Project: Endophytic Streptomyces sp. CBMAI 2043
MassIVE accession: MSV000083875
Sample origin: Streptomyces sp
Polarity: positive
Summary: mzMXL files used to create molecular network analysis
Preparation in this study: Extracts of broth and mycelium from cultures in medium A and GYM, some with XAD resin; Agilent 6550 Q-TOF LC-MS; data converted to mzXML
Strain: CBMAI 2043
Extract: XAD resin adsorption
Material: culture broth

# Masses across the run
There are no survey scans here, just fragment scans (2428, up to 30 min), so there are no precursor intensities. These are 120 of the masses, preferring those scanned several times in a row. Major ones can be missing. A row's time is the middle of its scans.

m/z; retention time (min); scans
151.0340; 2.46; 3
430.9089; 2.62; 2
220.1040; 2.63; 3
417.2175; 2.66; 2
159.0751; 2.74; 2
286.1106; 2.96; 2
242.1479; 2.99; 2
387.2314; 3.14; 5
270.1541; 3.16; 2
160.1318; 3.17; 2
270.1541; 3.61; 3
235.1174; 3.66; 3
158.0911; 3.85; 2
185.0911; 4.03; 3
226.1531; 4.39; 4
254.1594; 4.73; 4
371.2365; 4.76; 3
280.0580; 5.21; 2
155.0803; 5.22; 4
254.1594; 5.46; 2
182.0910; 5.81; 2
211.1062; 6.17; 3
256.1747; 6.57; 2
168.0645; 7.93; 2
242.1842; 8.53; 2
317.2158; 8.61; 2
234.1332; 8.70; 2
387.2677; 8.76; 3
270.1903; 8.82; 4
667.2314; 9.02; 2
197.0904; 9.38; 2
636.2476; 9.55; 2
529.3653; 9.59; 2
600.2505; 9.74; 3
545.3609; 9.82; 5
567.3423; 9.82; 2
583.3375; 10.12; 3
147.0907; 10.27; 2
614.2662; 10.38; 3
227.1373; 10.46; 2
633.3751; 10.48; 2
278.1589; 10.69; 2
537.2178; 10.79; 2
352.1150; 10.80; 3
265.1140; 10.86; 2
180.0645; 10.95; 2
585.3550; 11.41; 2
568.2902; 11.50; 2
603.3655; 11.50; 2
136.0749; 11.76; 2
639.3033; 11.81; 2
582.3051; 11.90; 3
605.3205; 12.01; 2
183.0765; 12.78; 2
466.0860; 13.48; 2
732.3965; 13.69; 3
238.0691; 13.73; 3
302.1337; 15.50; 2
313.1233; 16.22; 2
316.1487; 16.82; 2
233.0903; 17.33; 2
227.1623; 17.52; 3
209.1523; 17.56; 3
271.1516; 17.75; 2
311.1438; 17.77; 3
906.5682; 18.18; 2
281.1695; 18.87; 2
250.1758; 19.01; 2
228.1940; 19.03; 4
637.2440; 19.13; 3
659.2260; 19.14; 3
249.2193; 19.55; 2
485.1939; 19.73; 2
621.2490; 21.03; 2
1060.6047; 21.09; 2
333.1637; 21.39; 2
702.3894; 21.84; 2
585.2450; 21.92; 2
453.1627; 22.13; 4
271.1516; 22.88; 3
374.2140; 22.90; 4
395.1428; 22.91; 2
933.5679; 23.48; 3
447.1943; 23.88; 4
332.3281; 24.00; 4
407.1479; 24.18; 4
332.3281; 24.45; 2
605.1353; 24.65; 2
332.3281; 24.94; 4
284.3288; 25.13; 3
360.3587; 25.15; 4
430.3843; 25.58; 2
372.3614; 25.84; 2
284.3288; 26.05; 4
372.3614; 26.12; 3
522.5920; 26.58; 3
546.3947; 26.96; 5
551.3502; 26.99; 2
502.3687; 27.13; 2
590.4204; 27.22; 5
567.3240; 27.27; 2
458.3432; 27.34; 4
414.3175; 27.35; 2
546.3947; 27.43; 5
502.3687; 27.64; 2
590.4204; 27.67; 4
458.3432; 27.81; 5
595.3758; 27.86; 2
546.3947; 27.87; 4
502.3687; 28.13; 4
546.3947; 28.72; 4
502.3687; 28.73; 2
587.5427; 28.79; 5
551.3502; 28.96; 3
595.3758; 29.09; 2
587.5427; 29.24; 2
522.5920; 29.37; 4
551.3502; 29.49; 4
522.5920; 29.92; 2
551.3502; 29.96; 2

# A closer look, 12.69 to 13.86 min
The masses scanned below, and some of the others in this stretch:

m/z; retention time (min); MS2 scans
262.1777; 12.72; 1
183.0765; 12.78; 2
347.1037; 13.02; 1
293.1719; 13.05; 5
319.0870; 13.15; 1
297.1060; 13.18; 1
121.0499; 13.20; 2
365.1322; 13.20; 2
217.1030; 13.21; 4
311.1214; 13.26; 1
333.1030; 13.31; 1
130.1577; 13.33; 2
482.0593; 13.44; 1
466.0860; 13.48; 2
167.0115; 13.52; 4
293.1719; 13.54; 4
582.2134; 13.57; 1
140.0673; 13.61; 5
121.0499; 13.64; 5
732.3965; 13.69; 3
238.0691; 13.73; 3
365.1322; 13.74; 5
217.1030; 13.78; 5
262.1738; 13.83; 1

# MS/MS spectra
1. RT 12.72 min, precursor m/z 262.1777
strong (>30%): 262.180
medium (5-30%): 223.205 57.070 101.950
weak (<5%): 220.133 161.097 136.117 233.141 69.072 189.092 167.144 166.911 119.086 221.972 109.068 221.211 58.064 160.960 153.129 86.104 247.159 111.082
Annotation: Composition C16H24NO2+; not identified further.

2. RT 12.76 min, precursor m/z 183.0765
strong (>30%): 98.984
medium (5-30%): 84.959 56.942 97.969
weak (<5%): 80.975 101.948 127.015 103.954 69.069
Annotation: [M+H]+ of C6H15O4P; best candidate, uncertain: Triethyl phosphate, CCOP(=O)(OCC)OCC. This spectrum alone may not be enough to confirm it.
Fragment ions: m/z 98.984 H4O4P+ (loss of C6H12)
Chance of each structure for C6H15O4P [M+H]+: 0.51 Triethyl phosphate, CCOP(=O)(OCC)OCC; 0.49 something else

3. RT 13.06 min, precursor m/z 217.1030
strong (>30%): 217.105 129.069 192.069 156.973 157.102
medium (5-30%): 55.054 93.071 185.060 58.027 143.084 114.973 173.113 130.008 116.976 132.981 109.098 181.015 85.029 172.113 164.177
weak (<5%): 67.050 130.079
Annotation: Fragments with one fitting formula: 157.102 C12H13+, 129.069 C10H9+, 85.029 C4H5O2+, 55.054 C4H7+. No formula scored well. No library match.

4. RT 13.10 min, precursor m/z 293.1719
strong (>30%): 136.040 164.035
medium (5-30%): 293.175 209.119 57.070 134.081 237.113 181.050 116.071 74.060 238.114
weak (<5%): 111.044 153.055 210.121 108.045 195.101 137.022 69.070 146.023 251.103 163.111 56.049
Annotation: Composition C17H25O4+; not identified further. A better scan would help confirm this. Much of the strong signal is not assigned to this ion.

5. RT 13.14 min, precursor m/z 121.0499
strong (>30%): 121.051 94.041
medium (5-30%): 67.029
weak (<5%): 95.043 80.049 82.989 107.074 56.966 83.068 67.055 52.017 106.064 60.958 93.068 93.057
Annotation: [M+H]+ of C5H4N4; best candidate, uncertain: Purine, c1ncc2nc[nH]c2n1.
Fragment ions: m/z 67.029 C3H3N2+ (loss of C2H2N2); m/z 94.041 C4H4N3+ (loss of HCN); m/z 121.051 precursor
Chance of each structure for C5H4N4 [M+H]+: 0.70 Purine, c1ncc2nc[nH]c2n1; 0.03 2,4,7,8-tetrazabicyclo[4.2.1]nona-1(8),2,4,6(9)-tetraene, C1=NC=Nc2cc1[nH]n2; 0.27 something else

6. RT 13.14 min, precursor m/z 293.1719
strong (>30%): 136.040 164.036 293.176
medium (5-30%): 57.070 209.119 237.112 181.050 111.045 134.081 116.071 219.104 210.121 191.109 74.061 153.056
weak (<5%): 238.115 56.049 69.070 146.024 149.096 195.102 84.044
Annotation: Composition C17H25O4+; not identified further. A better scan would help confirm this. Much of the strong signal is not assigned to this ion.

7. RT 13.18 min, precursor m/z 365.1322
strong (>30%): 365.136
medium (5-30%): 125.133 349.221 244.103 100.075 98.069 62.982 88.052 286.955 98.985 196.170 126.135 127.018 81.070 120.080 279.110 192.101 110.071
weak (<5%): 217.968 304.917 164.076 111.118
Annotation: Fragments with one fitting formula: 125.133 C9H17+, 120.080 C8H10N+, 111.118 C8H15+, 110.071 C5H8N3+, 81.070 C6H9+. No formula scored well. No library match.

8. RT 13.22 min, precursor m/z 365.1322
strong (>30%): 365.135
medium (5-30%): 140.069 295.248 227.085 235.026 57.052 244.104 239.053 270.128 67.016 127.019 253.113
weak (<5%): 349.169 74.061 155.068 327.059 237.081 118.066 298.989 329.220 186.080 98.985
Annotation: Fragments with one fitting formula: 118.066 C8H8N+. No formula scored well. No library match.

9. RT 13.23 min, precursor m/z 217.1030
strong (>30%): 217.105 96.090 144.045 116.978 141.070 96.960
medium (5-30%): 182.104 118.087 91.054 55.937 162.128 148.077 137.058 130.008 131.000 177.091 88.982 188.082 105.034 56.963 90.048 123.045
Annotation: Fragments with one fitting formula: 141.070 C11H9+, 118.087 C5H12NO2+, 91.054 C7H7+. No formula scored well. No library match.

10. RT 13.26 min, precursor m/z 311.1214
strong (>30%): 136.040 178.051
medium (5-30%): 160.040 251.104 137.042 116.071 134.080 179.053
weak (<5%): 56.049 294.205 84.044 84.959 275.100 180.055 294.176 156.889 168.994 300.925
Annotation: Likely formula C14H18N2O6 ([M+H]+, ion C14H19N2O6+).
Fragment ions: m/z 56.049 C3H6N+; m/z 116.071 C5H10NO2+ (loss of C9H9NO4); m/z 134.080 C5H12NO3+ (loss of C9H7NO3); m/z 136.040 C7H6NO2+ (loss of C7H13NO4); m/z 160.040 C9H6NO2+ (loss of C5H13NO4); m/z 178.051 C9H8NO3+ (loss of C5H11NO3); m/z 251.104 C12H15N2O4+ (loss of C2H4O2)
Chance of each structure for C14H18N2O6 [M+H]+: 0.14 COC(=O)C(NC(=O)c1cccc(NC(C)=O)c1O)C(C)O (in silico); 0.86 something else

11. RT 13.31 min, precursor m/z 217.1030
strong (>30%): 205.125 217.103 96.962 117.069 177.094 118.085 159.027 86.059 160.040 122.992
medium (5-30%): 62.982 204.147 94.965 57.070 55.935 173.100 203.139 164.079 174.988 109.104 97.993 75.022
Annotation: Fragments with one fitting formula: 57.070 C4H9+. No formula scored well. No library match.

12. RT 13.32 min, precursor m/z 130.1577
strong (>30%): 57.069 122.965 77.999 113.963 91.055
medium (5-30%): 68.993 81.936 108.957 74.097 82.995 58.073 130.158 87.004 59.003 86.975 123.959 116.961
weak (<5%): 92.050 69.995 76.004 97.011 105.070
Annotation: Best ion formula, uncertain: C8H20N+. Much of the strong signal is not assigned to this ion.

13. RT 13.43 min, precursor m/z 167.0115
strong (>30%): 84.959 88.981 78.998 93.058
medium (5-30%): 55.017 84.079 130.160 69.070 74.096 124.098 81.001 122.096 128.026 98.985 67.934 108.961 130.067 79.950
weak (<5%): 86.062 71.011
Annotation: No formula scored well. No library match.

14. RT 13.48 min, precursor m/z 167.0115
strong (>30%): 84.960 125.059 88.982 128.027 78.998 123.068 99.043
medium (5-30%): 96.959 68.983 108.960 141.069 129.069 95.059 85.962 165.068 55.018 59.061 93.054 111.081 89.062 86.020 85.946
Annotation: Fragments with one fitting formula: 55.018 C3H3O+. No formula scored well. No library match.

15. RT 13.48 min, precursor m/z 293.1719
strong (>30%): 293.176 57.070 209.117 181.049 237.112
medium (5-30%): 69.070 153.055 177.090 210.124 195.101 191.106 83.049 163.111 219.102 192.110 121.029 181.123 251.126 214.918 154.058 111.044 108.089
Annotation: Best ion formula, uncertain: C17H25O4+. A better scan would help confirm this.
Fragment ions: m/z 57.070 C4H9+; m/z 69.070 C5H9+; m/z 83.049 C5H7O+; m/z 111.044 C6H7O2+ (loss of C11H18O2); m/z 121.029 C7H5O2+ (loss of C10H20O2); m/z 153.055 C8H9O3+ (loss of C9H16O); m/z 163.111 C11H15O+ (loss of C6H10O3); m/z 181.049 C9H9O4+ (loss of C8H16); m/z 181.123 C11H17O2+ (loss of C6H8O2); m/z 191.106 C12H15O2+ (loss of C5H10O2); m/z 195.101 C11H15O3+ (loss of C6H10O); m/z 209.117 C12H17O3+ (loss of C5H8O); m/z 210.124 C12H18O3+•; m/z 219.102 C13H15O3+ (loss of C4H10O); m/z 237.112 C13H17O4+ (loss of C4H8); m/z 293.176 precursor

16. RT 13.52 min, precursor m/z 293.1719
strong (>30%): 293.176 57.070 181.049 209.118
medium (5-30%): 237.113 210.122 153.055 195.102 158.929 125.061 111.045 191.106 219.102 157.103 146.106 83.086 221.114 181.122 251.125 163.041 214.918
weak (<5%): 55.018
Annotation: Best ion formula, uncertain: C17H25O4+. A better scan would help confirm this.
Fragment ions: m/z 55.018 C3H3O+; m/z 57.070 C4H9+; m/z 83.086 C6H11+; m/z 111.045 C6H7O2+ (loss of C11H18O2); m/z 153.055 C8H9O3+ (loss of C9H16O); m/z 181.049 C9H9O4+ (loss of C8H16); m/z 181.122 C11H17O2+ (loss of C6H8O2); m/z 191.106 C12H15O2+ (loss of C5H10O2); m/z 195.102 C11H15O3+ (loss of C6H10O); m/z 209.118 C12H17O3+ (loss of C5H8O); m/z 219.102 C13H15O3+ (loss of C4H10O); m/z 237.113 C13H17O4+ (loss of C4H8); m/z 293.176 precursor

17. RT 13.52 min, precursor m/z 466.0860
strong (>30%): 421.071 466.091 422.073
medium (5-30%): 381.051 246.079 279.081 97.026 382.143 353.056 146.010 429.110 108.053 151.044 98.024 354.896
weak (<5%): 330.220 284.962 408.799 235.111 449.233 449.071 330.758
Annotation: Losses from the precursor: CH3NO to 421.071. Fragments with one fitting formula: 98.024 C4H4NO2+. No formula scored well. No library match.

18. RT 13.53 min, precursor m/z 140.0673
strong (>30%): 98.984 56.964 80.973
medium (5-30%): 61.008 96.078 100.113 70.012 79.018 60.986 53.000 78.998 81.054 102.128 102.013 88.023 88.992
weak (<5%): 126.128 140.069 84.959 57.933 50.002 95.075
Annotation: Best ion formula, uncertain: C5H11NNaO2+. This spectrum alone may not be enough to confirm it. Much of the strong signal is not assigned to this ion.

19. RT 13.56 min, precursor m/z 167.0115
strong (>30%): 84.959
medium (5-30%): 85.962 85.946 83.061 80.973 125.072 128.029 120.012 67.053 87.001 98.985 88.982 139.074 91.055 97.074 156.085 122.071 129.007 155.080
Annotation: No formula scored well. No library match.

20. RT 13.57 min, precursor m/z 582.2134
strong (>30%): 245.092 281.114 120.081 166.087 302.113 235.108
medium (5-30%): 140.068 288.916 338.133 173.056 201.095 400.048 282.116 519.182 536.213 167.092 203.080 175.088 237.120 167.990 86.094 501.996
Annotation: Likely formula C28H31N5O9 ([M+H]+, ion C28H32N5O9+).
Fragment ions: m/z 120.081 C8H10N+; m/z 140.068 C5H8N4O+•; m/z 166.087 C9H12NO2+; m/z 173.056 C6H9N2O4+; m/z 235.108 C12H15N2O3+; m/z 245.092 C13H13N2O3+; m/z 281.114 C13H17N2O5+; m/z 302.113 C15H16N3O4+; m/z 536.213 C27H30N5O7+ (loss of CH2O2)

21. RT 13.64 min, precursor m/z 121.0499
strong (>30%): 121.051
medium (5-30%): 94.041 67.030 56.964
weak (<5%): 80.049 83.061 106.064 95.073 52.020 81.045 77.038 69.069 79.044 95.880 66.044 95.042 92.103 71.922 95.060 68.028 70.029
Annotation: Best ion formula, uncertain: C5H5N4+. This spectrum alone may not be enough to confirm it.
Fragment ions: m/z 67.030 C3H3N2+ (loss of C2H2N2); m/z 81.045 C4H5N2+ (loss of CN2); m/z 94.041 C4H4N3+ (loss of HCN); m/z 121.051 precursor
Chance of each structure for C5H4N4 [M+H]+: 0.51 Purine, c1ncc2nc[nH]c2n1; 0.49 something else

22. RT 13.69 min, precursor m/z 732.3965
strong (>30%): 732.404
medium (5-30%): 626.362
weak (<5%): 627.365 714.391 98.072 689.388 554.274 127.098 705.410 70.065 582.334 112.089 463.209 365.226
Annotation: Losses from the precursor: H2O to 714.391. Fragments with one fitting formula: 127.098 C5H11N4+, 70.065 C4H8N+. No formula scored well. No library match.

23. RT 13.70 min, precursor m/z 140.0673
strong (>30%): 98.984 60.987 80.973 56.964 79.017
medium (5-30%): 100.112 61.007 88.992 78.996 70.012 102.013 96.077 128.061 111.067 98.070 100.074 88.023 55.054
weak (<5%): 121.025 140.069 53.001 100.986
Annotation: Fragments with one fitting formula: 55.054 C4H7+. No formula scored well. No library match.

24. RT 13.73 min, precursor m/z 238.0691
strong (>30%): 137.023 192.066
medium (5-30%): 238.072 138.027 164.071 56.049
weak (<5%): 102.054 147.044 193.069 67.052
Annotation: Likely formula C11H11NO5 ([M+H]+, ion C11H12NO5+). Class: Carboxylic acids and derivatives.
Fragment ions: m/z 56.049 C3H6N+ (loss of C8H6O5); m/z 137.023 C7H5O3+ (loss of C4H7NO2); m/z 164.071 C9H10NO2+ (loss of C2H2O3); m/z 192.066 C10H10NO3+ (loss of CH2O2); m/z 238.072 precursor
Chance of each structure for C11H11NO5 [M+H]+: 0.19 CC1OC(c2cccc(O)c2O)=NC1C(=O)O; 0.81 something else

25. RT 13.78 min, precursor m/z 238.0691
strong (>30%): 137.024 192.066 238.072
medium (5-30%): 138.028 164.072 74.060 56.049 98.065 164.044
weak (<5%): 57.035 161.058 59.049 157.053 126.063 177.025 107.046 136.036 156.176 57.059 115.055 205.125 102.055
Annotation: Best ion formula, uncertain: C11H12NO5+. This spectrum alone may not be enough to confirm it.
Fragment ions: m/z 56.049 C3H6N+ (loss of C8H6O5); m/z 59.049 C3H7O+ (loss of C8H5NO4); m/z 74.060 C3H8NO+ (loss of C8H4O4); m/z 137.024 C7H5O3+ (loss of C4H7NO2); m/z 192.066 C10H10NO3+ (loss of CH2O2); m/z 238.072 precursor

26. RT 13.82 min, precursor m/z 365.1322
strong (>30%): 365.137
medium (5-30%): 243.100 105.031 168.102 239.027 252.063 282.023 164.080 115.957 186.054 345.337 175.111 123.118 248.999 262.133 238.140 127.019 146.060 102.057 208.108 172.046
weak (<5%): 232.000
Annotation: Best ion formula, uncertain: C20H22NaO5+.

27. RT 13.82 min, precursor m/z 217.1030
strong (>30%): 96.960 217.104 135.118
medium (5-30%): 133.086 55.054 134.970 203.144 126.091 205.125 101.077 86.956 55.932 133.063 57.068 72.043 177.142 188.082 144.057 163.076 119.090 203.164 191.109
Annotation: Fragments with one fitting formula: 55.054 C4H7+. No formula scored well. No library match.

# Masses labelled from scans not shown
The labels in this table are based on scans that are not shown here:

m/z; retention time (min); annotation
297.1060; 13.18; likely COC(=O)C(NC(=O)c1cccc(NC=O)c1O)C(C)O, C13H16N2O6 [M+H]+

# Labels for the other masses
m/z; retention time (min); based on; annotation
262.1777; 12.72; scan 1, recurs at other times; probably C16H24NO2+ (perhaps background, or a peak's tail)
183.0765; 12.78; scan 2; tentatively Triethyl phosphate, C6H15O4P [M+H]+, usually a lab contaminant
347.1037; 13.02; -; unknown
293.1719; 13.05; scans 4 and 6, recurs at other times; probably C17H25O4+ (the spectrum may be mixed) (perhaps background, or a peak's tail)
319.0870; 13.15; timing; probably [M+Na]+ of the molecule that gives 297.1060 (likely COC(=O)C(NC(=O)c1cccc(NC=O)c1O)C(C)O)
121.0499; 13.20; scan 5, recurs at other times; tentatively Purine, C5H4N4 [M+H]+ (perhaps background, or a peak's tail)
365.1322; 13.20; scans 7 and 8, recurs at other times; unknown (perhaps background, or a peak's tail)
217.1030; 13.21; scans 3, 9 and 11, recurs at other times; unknown (perhaps background, or a peak's tail)
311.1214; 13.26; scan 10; probably C14H18N2O6 [M+H]+
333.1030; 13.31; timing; probably [M+Na]+ of the molecule that gives 311.1214 (C14H18N2O6)
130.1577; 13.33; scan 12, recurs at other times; tentatively C8H20N+ (the spectrum may be mixed) (perhaps background, or a peak's tail)
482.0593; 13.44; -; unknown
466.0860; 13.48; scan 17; unknown
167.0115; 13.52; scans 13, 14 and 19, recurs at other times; unknown (perhaps background, or a peak's tail)
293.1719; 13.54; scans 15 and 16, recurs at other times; tentatively C17H25O4+ (perhaps background, or a peak's tail)
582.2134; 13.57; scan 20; probably C28H31N5O9 [M+H]+
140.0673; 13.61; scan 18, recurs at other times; tentatively C5H11NNaO2+ (the spectrum may be mixed) (perhaps background, or a peak's tail)
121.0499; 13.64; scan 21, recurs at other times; tentatively C5H5N4+ (perhaps background, or a peak's tail)
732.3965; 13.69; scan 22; unknown
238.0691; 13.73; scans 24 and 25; probably C11H11NO5 [M+H]+
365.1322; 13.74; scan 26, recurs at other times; tentatively C20H22NaO5+ (perhaps background, or a peak's tail)
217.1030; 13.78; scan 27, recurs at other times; unknown (perhaps background, or a peak's tail)
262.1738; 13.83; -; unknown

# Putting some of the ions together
- At 13.18 min, 2 masses probably come from one molecule, likely COC(=O)C(NC(=O)c1cccc(NC=O)c1O)C(C)O (C13H16N2O6): 297.1060 [M+H]+ and 319.0870 [M+Na]+.
- At 13.26 min, 2 masses probably come from one molecule, C14H18N2O6: 311.1214 [M+H]+ and 333.1030 [M+Na]+.